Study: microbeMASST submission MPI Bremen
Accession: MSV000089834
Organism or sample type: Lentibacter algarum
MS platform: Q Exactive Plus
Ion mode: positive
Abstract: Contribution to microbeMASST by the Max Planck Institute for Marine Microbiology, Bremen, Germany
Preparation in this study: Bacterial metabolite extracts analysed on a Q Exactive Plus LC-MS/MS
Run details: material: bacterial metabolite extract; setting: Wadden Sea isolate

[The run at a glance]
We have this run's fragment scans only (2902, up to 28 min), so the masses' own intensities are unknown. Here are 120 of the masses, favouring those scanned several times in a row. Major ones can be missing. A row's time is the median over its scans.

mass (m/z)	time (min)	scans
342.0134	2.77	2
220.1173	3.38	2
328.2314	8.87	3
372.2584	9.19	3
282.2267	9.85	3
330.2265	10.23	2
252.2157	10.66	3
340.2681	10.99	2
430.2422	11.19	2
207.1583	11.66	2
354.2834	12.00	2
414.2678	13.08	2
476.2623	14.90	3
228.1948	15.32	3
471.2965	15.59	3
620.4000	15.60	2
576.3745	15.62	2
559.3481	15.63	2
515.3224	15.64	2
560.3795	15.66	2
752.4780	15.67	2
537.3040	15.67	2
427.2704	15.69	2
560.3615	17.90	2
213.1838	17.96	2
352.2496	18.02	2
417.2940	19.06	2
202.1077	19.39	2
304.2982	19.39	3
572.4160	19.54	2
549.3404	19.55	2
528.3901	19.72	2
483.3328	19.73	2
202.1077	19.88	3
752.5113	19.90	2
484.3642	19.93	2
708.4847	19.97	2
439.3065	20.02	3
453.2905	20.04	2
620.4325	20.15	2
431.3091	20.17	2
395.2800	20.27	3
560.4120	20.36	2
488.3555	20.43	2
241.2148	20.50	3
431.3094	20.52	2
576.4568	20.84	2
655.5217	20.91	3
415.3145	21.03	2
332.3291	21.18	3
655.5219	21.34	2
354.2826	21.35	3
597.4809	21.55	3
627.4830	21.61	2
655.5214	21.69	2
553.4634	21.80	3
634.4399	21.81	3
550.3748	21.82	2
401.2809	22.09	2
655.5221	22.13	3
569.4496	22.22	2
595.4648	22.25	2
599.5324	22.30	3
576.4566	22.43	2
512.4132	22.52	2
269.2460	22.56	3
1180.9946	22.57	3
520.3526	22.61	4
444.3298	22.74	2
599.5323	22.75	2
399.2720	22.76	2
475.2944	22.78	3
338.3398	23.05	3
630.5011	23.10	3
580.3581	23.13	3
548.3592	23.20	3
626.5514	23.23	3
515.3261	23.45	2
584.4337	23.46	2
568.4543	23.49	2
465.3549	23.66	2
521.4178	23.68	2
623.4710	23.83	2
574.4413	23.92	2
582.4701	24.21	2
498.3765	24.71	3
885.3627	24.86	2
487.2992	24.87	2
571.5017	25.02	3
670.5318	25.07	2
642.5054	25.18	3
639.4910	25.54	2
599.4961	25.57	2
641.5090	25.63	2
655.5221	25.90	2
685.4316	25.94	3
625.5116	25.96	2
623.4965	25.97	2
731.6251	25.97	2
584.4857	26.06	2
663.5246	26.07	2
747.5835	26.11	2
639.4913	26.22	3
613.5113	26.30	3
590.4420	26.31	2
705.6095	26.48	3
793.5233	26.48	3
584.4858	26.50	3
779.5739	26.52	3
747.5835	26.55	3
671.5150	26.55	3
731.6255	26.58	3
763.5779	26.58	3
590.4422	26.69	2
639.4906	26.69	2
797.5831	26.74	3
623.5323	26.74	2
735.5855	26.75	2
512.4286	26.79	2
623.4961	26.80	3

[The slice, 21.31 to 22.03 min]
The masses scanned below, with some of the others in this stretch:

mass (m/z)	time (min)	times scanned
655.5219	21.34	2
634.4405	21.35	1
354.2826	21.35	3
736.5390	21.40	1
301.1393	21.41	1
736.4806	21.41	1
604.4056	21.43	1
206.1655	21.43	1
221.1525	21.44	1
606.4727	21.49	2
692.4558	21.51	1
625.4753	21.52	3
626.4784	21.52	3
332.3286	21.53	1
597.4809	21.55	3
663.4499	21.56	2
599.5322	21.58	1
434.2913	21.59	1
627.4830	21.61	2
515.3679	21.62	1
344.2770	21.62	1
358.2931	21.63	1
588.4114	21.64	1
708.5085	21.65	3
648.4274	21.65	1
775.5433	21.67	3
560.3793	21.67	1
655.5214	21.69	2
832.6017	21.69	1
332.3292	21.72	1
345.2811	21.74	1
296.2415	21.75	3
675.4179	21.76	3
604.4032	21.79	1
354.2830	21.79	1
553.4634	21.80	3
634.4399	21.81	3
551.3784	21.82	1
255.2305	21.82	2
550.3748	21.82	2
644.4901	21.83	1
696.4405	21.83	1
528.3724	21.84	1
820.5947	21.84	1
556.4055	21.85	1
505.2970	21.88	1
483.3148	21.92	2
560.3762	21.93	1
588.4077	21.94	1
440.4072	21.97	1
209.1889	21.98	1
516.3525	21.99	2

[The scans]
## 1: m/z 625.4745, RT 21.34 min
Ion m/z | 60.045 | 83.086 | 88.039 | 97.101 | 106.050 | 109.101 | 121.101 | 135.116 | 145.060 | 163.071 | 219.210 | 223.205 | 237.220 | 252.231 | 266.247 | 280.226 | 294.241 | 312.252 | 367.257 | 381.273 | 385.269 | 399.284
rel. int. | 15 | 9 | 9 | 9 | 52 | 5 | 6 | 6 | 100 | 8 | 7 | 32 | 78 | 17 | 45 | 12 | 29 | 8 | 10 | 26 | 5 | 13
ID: C35H65N2O7+; most likely C35H64N2O7 as [M+H]+. No structure assigned. Likely class: Carboxylic acids and derivatives.
Assigned peaks: 60.045: C2H6NO+; 83.086: C6H11+; 88.039: C3H6NO2+; 97.101: C7H13+; 106.050: C3H8NO3+; 109.101: C8H13+; 121.101: C9H13+; 135.116: C10H15+; 145.060: C5H9N2O3+; 163.071: C5H11N2O4+; 219.210: C16H27+; 223.205: C15H27O+; 237.220: C16H29O+; 252.231: C16H30NO+; 266.247: C17H32NO+; 280.226: C17H30NO2+; 294.241: C18H32NO2+; 312.252: C18H34NO3+; 381.273: C21H37N2O4+; 385.269: C20H37N2O5+; 399.284: C21H39N2O5+
Chance of each structure for C35H64N2O7 [M+H]+: CC(C)CCCCCCCC=CCCC(=O)OC(CCCCCCCCCC(C)C)CC(=O)NCC(=O)NC(CO)C(=O)O (in silico) (0.06); CCCCCC=CCCCCCCCC(=O)OC(CCCCCCC)CCCCCCC(=O)NCC(=O)NC(CO)C(=O)O (0.05); something else (0.89)

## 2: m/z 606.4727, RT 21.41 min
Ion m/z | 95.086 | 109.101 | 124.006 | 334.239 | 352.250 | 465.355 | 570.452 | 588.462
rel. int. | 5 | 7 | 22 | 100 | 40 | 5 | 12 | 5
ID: C33H68NO6S+; most likely C33H67NO6S as [M+H]+. No structure assigned. Likely class: Fatty Acyls.
Assigned peaks: 95.086: C7H11+; 109.101: C8H13+; 124.006: C2H6NO3S+; 334.239: C17H36NO3S+; 352.250: C17H38NO4S+; 570.452: C33H64NO4S+ loss of 2 H2O; 588.462: C33H66NO5S+ loss of H2O
Chance of each structure for C33H67NO6S [M+H]+: CC(C)CCCCCCCCCCCC(O)C(=O)NC(CS(=O)(=O)O)C(O)CCCCCCCCCCCC(C)C (in silico) (0.07); CCCCCCCCCCCCCCC(O)C(=O)NC(CS(=O)(=O)O)C(O)CCCCCCCCCCCCCC (0.04); something else (0.89)

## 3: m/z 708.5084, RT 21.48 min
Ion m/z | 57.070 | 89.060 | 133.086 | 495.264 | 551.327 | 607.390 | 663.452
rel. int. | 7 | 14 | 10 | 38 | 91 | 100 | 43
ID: Losses from the precursor: C2H7N to 663.452. By mass alone: 133.086 C6H13O3+, 89.060 C4H9O2+, 57.070 C4H9+. Tentative formulas, best first: C44H71NO4P+, score 0.09.

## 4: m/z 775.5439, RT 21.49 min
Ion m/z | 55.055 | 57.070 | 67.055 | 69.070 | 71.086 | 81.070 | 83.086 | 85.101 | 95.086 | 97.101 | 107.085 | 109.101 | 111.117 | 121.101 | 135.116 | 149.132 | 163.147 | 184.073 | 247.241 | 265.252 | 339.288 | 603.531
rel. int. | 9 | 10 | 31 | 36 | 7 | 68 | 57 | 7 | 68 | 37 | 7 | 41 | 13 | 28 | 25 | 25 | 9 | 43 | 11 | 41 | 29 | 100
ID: By mass alone: 163.147 C12H19+, 149.132 C11H17+, 135.116 C10H15+, 121.101 C9H13+, 111.117 C8H15+, 109.101 C8H13+, 107.085 C8H11+, 97.101 C7H13+, 95.086 C7H11+, 85.101 C6H13+, 83.086 C6H11+, 81.070 C6H9+, 71.086 C5H11+, 69.070 C5H9+, 67.055 C5H7+, 57.070 C4H9+, 55.055 C4H7+.

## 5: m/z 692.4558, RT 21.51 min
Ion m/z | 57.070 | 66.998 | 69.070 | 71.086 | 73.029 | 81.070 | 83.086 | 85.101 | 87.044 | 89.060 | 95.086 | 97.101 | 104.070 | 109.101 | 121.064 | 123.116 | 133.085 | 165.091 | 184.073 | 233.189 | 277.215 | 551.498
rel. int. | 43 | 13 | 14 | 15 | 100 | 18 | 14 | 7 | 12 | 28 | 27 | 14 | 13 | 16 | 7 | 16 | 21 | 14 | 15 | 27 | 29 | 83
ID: C35H66NO12+; most likely C35H62O12 as [M+NH4]+. No structure assigned.
Assigned peaks: 57.070: C4H9+; 69.070: C5H9+; 71.086: C5H11+; 73.029: C3H5O2+; 81.070: C6H9+; 83.086: C6H11+; 85.101: C6H13+; 87.044: C4H7O2+; 89.060: C4H9O2+; 95.086: C7H11+; 97.101: C7H13+; 109.101: C8H13+; 121.064: C8H9O+; 123.116: C9H15+; 133.085: C6H13O3+; 165.091: C10H13O2+; 233.189: C16H25O+; 277.215: C18H29O2+
Chance of each structure for C35H62O12 [M+NH4]+: CCCCCCCCc1ccc(OCCOCCOCCOCCOCCOCCOCCOCCOCCOCCC(=O)O)cc1 (0.18); CCCCCCCCc1ccc(OCCOCCOCCOCCOCCOCCOCCOCCOCCOCC(=O)OC)cc1 (0.06); CC(C)(C)CC(C)(C)c1ccc(OCCOCCOCCOCCOCCOCCOCCOCCOCCOCCC(=O)O)cc1 (in silico) (0.03); something else (0.73)

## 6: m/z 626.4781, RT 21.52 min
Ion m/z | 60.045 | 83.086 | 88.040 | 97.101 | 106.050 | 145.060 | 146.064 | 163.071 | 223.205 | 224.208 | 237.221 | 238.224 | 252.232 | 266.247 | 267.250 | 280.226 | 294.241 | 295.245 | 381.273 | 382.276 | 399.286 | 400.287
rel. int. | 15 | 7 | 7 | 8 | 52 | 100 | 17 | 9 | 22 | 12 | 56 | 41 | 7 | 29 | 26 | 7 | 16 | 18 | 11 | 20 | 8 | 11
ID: C35H65N2O7+; most likely C35H64N2O7 as [M+H]+. No structure assigned. Likely class: Carboxylic acids and derivatives. What was isolated is the M+1 isotope of that ion.

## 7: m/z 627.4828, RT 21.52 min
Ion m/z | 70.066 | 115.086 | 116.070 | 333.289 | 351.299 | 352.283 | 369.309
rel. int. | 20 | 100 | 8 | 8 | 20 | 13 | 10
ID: Best ion formula, uncertain: C35H65N2O7+. What was isolated is the M+2 isotope of that ion.

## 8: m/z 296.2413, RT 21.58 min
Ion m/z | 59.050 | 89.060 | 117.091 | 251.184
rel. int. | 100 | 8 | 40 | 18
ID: C14H34NO5+; most likely C14H30O5 as [M+NH4]+. No structure assigned.
Assigned peaks: 59.050: C3H7O+; 89.060: C4H9O2+; 117.091: C6H13O2+; 251.184: C12H27O5+ loss of C2H7N
Chance of each structure for C14H30O5 [M+NH4]+: CCOCC(C)OCC(C)OCC(C)OCC(C)O (0.27); 2-[2-[2-(2-ethoxypropoxy)propoxy]propoxy]propan-1-ol, CCOC(C)COC(C)COC(C)COC(C)CO (0.08); CCOCCCOCCCOCCCOCCCO (in silico) (0.03); something else (0.62)

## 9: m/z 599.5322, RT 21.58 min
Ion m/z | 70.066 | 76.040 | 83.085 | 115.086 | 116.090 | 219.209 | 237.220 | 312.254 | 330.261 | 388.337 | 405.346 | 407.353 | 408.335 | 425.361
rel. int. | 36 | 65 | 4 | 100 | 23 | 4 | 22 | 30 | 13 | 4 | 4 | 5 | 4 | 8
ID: C35H71N2O5+; most likely C35H67NO5 as [M+NH4]+. No structure assigned. Likely class: Carboxylic acids and derivatives.
Assigned peaks: 70.066: C4H8N+; 76.040: C2H6NO2+; 83.085: C6H11+; 115.086: C5H11N2O+; 237.220: C16H29O+; 312.254: C18H34NO3+; 425.361: C26H49O4+
Chance of each structure for C35H67NO5 [M+NH4]+: 2-(8-heptadecanoyloxyhexadecanoylamino)acetic acid, CCCCCCCCCCCCCCCCC(=O)OC(CCCCCCCC)CCCCCCC(=O)NCC(=O)O (0.14); CCCCCCCCCCCCCCCCC(=O)OC(CCCCCCCCCCCCC)CC(=O)NCC(=O)O (in silico) (0.06); CCCCCCCCCCCCCCC(CC(=O)NCC(=O)O)OC(=O)CCCCCCCCCCCCC(C)C (0.04); something else (0.76)

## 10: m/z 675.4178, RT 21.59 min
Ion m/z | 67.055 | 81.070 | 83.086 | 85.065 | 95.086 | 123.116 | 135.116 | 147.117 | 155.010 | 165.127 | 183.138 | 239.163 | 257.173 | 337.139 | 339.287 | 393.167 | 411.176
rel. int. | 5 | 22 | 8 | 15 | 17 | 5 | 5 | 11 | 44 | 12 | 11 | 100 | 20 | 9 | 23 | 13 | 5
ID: By mass alone: 165.127 C11H17O+, 147.117 C11H15+, 95.086 C7H11+, 85.065 C5H9O+, 83.086 C6H11+, 81.070 C6H9+. Tentative formulas, best first: C33H65NaO10P+, score 0.09.

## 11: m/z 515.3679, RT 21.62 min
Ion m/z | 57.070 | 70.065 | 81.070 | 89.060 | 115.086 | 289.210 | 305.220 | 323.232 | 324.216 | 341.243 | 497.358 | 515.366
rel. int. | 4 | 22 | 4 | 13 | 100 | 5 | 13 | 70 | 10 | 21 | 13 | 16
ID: By mass alone: 115.086 C5H11N2O+, 89.060 C4H9O2+, 70.065 C4H8N+. Possible markers: 70.065 (proline immonium). Tentative formulas, best first: C28H47N6O3+, score 0.33; C27H51N2O7+, score 0.16.

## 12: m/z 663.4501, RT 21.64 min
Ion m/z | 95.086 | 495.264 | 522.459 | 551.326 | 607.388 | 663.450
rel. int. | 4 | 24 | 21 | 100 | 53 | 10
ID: Likely Tris(2,4-di-tert-butylphenyl)phosphate, CC(C)(C)c1ccc(OP(=O)(Oc2ccc(C(C)(C)C)cc2C(C)(C)C)Oc2ccc(C(C)(C)C)cc2C(C)(C)C)c(C(C)(C)C)c1 (C42H63O4P, [M+H]+). Likely class: Organic phosphoric acids and derivatives.
Assigned peaks: 95.086: C7H11+; 495.264: C30H40O4P+; 551.326: C34H48O4P+; 607.388: C38H56O4P+ loss of C4H8; 663.450: precursor
Chance of each structure for C42H63O4P [M+H]+: Tris(2,4-di-tert-butylphenyl)phosphate, CC(C)(C)c1ccc(OP(=O)(Oc2ccc(C(C)(C)C)cc2C(C)(C)C)Oc2ccc(C(C)(C)C)cc2C(C)(C)C)c(C(C)(C)C)c1 (0.81); something else (0.19)

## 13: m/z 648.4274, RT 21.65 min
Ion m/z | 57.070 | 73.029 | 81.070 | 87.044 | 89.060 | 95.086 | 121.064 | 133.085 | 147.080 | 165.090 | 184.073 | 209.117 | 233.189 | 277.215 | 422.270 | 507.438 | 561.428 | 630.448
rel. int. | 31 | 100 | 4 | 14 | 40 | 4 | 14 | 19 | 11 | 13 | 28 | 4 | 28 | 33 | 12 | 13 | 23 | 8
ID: C33H62NO11+; most likely C33H58O11 as [M+NH4]+. No structure assigned. Likely class: Benzene and substituted derivatives. A better scan would help confirm this.
Assigned peaks: 57.070: C4H9+; 73.029: C3H5O2+; 81.070: C6H9+; 87.044: C4H7O2+; 89.060: C4H9O2+; 95.086: C7H11+; 121.064: C8H9O+; 133.085: C6H13O3+; 147.080: C10H11O+; 165.090: C10H13O2+; 209.117: C12H17O3+; 233.189: C16H25O+; 277.215: C18H29O2+
Chance of each structure for C33H58O11 [M+NH4]+: CC(C)(C)CC(C)(C)c1ccc(OCCOCCOCCOCCOCCOCCOCCOCCOCCOC=O)cc1 (in silico) (0.13); something else (0.87)

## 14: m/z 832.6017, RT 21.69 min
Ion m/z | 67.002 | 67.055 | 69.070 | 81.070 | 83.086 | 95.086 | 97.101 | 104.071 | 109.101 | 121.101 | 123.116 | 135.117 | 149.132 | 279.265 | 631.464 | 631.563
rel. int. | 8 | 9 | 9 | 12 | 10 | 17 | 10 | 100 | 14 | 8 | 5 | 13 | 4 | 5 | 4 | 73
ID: By mass alone: 135.117 C10H15+, 121.101 C9H13+, 109.101 C8H13+, 104.071 C4H10NO2+, 97.101 C7H13+, 95.086 C7H11+, 83.086 C6H11+, 81.070 C6H9+, 69.070 C5H9+, 67.055 C5H7+.

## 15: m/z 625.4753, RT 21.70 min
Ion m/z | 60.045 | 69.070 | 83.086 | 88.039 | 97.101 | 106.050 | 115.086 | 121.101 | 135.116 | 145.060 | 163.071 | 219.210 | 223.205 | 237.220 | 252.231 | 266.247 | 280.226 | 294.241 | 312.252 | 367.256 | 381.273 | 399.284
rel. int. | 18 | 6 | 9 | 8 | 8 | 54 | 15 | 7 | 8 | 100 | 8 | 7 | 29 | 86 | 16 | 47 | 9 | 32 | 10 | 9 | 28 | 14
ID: C35H65N2O7+; most likely C35H64N2O7 as [M+H]+. No structure assigned. Likely class: Carboxylic acids and derivatives.
Assigned peaks: 60.045: C2H6NO+; 69.070: C5H9+; 83.086: C6H11+; 88.039: C3H6NO2+; 97.101: C7H13+; 106.050: C3H8NO3+; 115.086: C5H11N2O+; 121.101: C9H13+; 135.116: C10H15+; 145.060: C5H9N2O3+; 163.071: C5H11N2O4+; 219.210: C16H27+; 223.205: C15H27O+; 237.220: C16H29O+; 252.231: C16H30NO+; 266.247: C17H32NO+; 280.226: C17H30NO2+; 294.241: C18H32NO2+; 312.252: C18H34NO3+; 381.273: C21H37N2O4+; 399.284: C21H39N2O5+
Chance of each structure for C35H64N2O7 [M+H]+: CC(C)CCCCCCCC=CCCC(=O)OC(CCCCCCCCCC(C)C)CC(=O)NCC(=O)NC(CO)C(=O)O (in silico) (0.06); CCCCCC=CCCCCCCCC(=O)OC(CCCCCCC)CCCCCCC(=O)NCC(=O)NC(CO)C(=O)O (0.05); something else (0.89)

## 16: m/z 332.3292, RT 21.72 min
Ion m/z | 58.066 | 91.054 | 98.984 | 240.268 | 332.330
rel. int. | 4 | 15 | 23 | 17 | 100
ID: Composition C23H42N+; not identified further. Likely class: Benzene and substituted derivatives. A better scan would help confirm this.
Assigned peaks: 58.066: C3H8N+; 91.054: C7H7+; 240.268: C16H34N+ loss of C7H8; 332.330: precursor

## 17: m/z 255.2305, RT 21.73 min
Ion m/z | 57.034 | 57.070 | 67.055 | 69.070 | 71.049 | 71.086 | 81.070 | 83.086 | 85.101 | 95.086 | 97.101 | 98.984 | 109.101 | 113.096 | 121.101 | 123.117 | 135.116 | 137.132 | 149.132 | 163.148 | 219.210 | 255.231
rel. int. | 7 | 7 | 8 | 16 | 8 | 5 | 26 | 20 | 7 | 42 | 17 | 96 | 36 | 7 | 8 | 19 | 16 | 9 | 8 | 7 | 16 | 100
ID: Composition C16H31O2+; not identified further.
Assigned peaks: 57.034: C3H5O+; 57.070: C4H9+; 67.055: C5H7+; 69.070: C5H9+; 71.049: C4H7O+; 71.086: C5H11+; 81.070: C6H9+; 83.086: C6H11+; 85.101: C6H13+; 95.086: C7H11+; 97.101: C7H13+; 109.101: C8H13+; 113.096: C7H13O+; 121.101: C9H13+; 123.117: C9H15+; 135.116: C10H15+; 137.132: C10H17+; 219.210: C16H27+ loss of 2 H2O; 255.231: precursor

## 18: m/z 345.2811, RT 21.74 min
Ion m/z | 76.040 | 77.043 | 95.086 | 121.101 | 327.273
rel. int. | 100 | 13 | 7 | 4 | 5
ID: Best ion formula, uncertain: C19H38NO4+. What was isolated is the M+1 isotope of that ion.

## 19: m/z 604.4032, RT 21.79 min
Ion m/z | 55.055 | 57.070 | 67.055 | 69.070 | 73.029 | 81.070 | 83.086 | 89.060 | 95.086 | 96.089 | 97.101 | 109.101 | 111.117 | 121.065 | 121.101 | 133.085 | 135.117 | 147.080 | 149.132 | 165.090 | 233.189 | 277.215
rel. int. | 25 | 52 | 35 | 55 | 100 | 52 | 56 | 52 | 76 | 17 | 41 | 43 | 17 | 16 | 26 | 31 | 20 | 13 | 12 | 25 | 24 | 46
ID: C31H58NO10+; most likely C31H54O10 as [M+NH4]+. No structure assigned. A better scan would help confirm this.
Assigned peaks: 55.055: C4H7+; 57.070: C4H9+; 67.055: C5H7+; 69.070: C5H9+; 73.029: C3H5O2+; 81.070: C6H9+; 83.086: C6H11+; 89.060: C4H9O2+; 95.086: C7H11+; 97.101: C7H13+; 109.101: C8H13+; 111.117: C8H15+; 121.065: C8H9O+; 121.101: C9H13+; 133.085: C6H13O3+; 135.117: C10H15+; 147.080: C10H11O+; 149.132: C11H17+; 165.090: C10H13O2+; 233.189: C16H25O+; 277.215: C18H29O2+
Chance of each structure for C31H54O10 [M+NH4]+: CC(C)(C)CC(C)(C)c1ccc(OCCOCCOCCOCCOCCOCCOCCOCCOC=O)cc1 (in silico) (0.12); something else (0.88)

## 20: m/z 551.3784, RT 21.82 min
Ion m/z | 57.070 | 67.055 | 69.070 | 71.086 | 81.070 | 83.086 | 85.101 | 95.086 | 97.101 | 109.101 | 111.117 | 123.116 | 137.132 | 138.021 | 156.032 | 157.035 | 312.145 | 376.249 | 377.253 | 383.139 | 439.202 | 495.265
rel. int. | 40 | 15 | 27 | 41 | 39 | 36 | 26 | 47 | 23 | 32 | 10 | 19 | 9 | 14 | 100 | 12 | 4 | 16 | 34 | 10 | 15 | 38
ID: By mass alone: 137.132 C10H17+, 123.116 C9H15+, 111.117 C8H15+, 109.101 C8H13+, 97.101 C7H13+, 95.086 C7H11+, 85.101 C6H13+, 83.086 C6H11+, 81.070 C6H9+, 71.086 C5H11+, 69.070 C5H9+, 67.055 C5H7+, 57.070 C4H9+.

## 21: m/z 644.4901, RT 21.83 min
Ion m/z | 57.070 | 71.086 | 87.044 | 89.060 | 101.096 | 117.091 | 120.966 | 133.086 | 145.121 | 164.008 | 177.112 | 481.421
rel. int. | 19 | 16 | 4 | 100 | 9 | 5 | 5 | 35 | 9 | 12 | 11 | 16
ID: [M+NH4]+ of C32H66O11; a weak lead is CCCCCCCCCCCCOCCOCCOCCOCCOCCOCCOCCOCCOCCOCCO or something close to it. Likely class: Organooxygen compounds.
Assigned peaks: 57.070: C4H9+; 71.086: C5H11+; 87.044: C4H7O2+; 89.060: C4H9O2+; 101.096: C6H13O+; 117.091: C6H13O2+; 133.086: C6H13O3+; 145.121: C8H17O2+; 177.112: C8H17O4+

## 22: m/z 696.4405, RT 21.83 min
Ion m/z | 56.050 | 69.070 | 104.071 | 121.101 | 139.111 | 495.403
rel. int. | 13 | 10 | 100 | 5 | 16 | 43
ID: By mass alone: 104.071 C4H10NO2+, 69.070 C5H9+, 56.050 C3H6N+.

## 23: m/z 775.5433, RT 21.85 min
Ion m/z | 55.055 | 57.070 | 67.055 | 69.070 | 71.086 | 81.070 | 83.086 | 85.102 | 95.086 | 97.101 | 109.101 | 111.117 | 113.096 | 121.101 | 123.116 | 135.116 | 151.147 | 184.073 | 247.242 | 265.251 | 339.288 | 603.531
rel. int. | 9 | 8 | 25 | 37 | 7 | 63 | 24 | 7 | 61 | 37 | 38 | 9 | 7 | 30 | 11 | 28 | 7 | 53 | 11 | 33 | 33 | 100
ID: By mass alone: 151.147 C11H19+, 135.116 C10H15+, 123.116 C9H15+, 121.101 C9H13+, 111.117 C8H15+, 109.101 C8H13+, 97.101 C7H13+, 95.086 C7H11+, 85.102 C6H13+, 83.086 C6H11+, 81.070 C6H9+, 71.086 C5H11+, 69.070 C5H9+, 67.055 C5H7+, 57.070 C4H9+, 55.055 C4H7+.

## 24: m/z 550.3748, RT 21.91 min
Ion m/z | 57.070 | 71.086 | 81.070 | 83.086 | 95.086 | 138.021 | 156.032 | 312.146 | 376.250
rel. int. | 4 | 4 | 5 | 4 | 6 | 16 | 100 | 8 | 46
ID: By mass alone: 95.086 C7H11+, 81.070 C6H9+. Tentative formulas, best first: C28H56NO7S+, score 0.19.

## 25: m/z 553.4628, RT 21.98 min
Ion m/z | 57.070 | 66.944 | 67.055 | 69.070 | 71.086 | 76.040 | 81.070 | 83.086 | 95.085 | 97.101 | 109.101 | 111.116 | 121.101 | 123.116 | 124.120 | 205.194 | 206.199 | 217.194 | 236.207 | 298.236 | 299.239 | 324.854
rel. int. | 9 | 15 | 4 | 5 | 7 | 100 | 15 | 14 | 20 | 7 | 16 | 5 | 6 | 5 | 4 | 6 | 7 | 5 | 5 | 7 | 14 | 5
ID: [M+H]+ of C33H61NO5; a weak lead is 2-[7-[(Z)-nonadec-9-enoyl]oxydodecanoylamino]acetic acid, CCCCCCCCCC=CCCCCCCCC(=O)OC(CCCCC)CCCCCC(=O)NCC(=O)O or something close to it. Likely class: Carboxylic acids and derivatives. What was isolated is the M+1 isotope of that ion.

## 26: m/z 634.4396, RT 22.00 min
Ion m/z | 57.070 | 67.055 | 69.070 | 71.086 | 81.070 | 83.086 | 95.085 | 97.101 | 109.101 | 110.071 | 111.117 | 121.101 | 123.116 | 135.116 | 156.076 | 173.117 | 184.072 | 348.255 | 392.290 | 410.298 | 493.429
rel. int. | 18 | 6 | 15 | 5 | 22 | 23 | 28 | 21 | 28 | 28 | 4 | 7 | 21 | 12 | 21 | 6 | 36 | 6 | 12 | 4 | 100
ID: Composition C33H65NO8P+; not identified further. Likely class: Glycerophospholipids.
Assigned peaks: 57.070: C4H9+; 67.055: C5H7+; 69.070: C5H9+; 71.086: C5H11+; 81.070: C6H9+; 83.086: C6H11+; 95.085: C7H11+; 97.101: C7H13+; 109.101: C8H13+; 111.117: C8H15+; 121.101: C9H13+; 123.116: C9H15+; 135.116: C10H15+; 173.117: C9H17O3+; 184.072: C5H15NO4P+; 392.290: C20H43NO4P+

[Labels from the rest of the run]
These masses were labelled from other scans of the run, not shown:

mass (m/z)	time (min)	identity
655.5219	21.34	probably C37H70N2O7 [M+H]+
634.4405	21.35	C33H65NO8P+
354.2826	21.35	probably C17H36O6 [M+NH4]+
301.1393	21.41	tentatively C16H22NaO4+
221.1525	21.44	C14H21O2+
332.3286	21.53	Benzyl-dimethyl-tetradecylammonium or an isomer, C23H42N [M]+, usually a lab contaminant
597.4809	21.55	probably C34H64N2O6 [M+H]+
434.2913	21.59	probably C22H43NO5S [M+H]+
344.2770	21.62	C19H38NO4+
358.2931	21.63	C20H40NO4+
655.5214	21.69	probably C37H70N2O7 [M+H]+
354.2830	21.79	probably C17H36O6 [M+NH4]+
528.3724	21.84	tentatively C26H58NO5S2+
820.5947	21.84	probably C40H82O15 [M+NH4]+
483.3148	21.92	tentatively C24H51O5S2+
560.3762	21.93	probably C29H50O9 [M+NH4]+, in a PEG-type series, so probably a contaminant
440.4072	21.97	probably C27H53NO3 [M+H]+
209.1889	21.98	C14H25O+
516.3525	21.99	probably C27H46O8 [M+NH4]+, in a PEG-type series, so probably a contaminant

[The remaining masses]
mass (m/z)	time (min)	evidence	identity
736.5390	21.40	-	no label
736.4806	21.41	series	likely an ethoxylated polymer, in a series with steps of C2H4O
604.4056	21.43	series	likely an ethoxylated polymer, in a series with steps of C2H4O
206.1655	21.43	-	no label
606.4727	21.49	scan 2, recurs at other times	probably C33H67NO6S [M+H]+ (perhaps background, or a peak's tail)
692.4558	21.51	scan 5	probably C35H62O12 [M+NH4]+, in a PEG-type series, so probably a contaminant
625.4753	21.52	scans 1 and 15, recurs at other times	probably C35H64N2O7 [M+H]+ (perhaps background, or a peak's tail)
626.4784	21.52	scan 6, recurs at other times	perhaps an isotope peak of C35H65N2O7+ (perhaps background, or a peak's tail)
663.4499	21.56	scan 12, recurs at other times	likely Tris(2,4-di-tert-butylphenyl)phosphate, C42H63O4P [M+H]+, usually a lab contaminant (perhaps background, or a peak's tail)
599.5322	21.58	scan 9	probably C35H67NO5 [M+NH4]+
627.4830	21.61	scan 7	perhaps an isotope peak of C35H65N2O7+
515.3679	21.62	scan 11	no label
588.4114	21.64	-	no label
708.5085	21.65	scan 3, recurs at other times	no label (perhaps background, or a peak's tail)
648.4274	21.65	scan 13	probably C33H58O11 [M+NH4]+, in a PEG-type series, so probably a contaminant
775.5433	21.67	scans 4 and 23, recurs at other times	no label (perhaps background, or a peak's tail)
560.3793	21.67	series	likely an ethoxylated polymer, in a series with steps of C2H4O
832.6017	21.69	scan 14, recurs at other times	no label (perhaps background, or a peak's tail)
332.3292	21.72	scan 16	probably C23H42N+
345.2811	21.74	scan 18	perhaps an isotope peak of C19H38NO4+
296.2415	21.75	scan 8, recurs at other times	probably C14H30O5 [M+NH4]+ (perhaps background, or a peak's tail)
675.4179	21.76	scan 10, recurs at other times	no label (perhaps background, or a peak's tail)
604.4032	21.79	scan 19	probably C31H54O10 [M+NH4]+, in a PEG-type series, so probably a contaminant
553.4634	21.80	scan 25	perhaps an isotope peak of C33H62NO5+
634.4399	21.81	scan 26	C33H65NO8P+
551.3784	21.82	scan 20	no label
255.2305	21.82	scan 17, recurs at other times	C16H31O2+ (perhaps background, or a peak's tail)
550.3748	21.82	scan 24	no label
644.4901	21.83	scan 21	tentatively CCCCCCCCCCCCOCCOCCOCCOCCOCCOCCOCCOCCOCCOCCO or an isomer, C32H66O11 [M+NH4]+, usually a lab contaminant
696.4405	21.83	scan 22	no label
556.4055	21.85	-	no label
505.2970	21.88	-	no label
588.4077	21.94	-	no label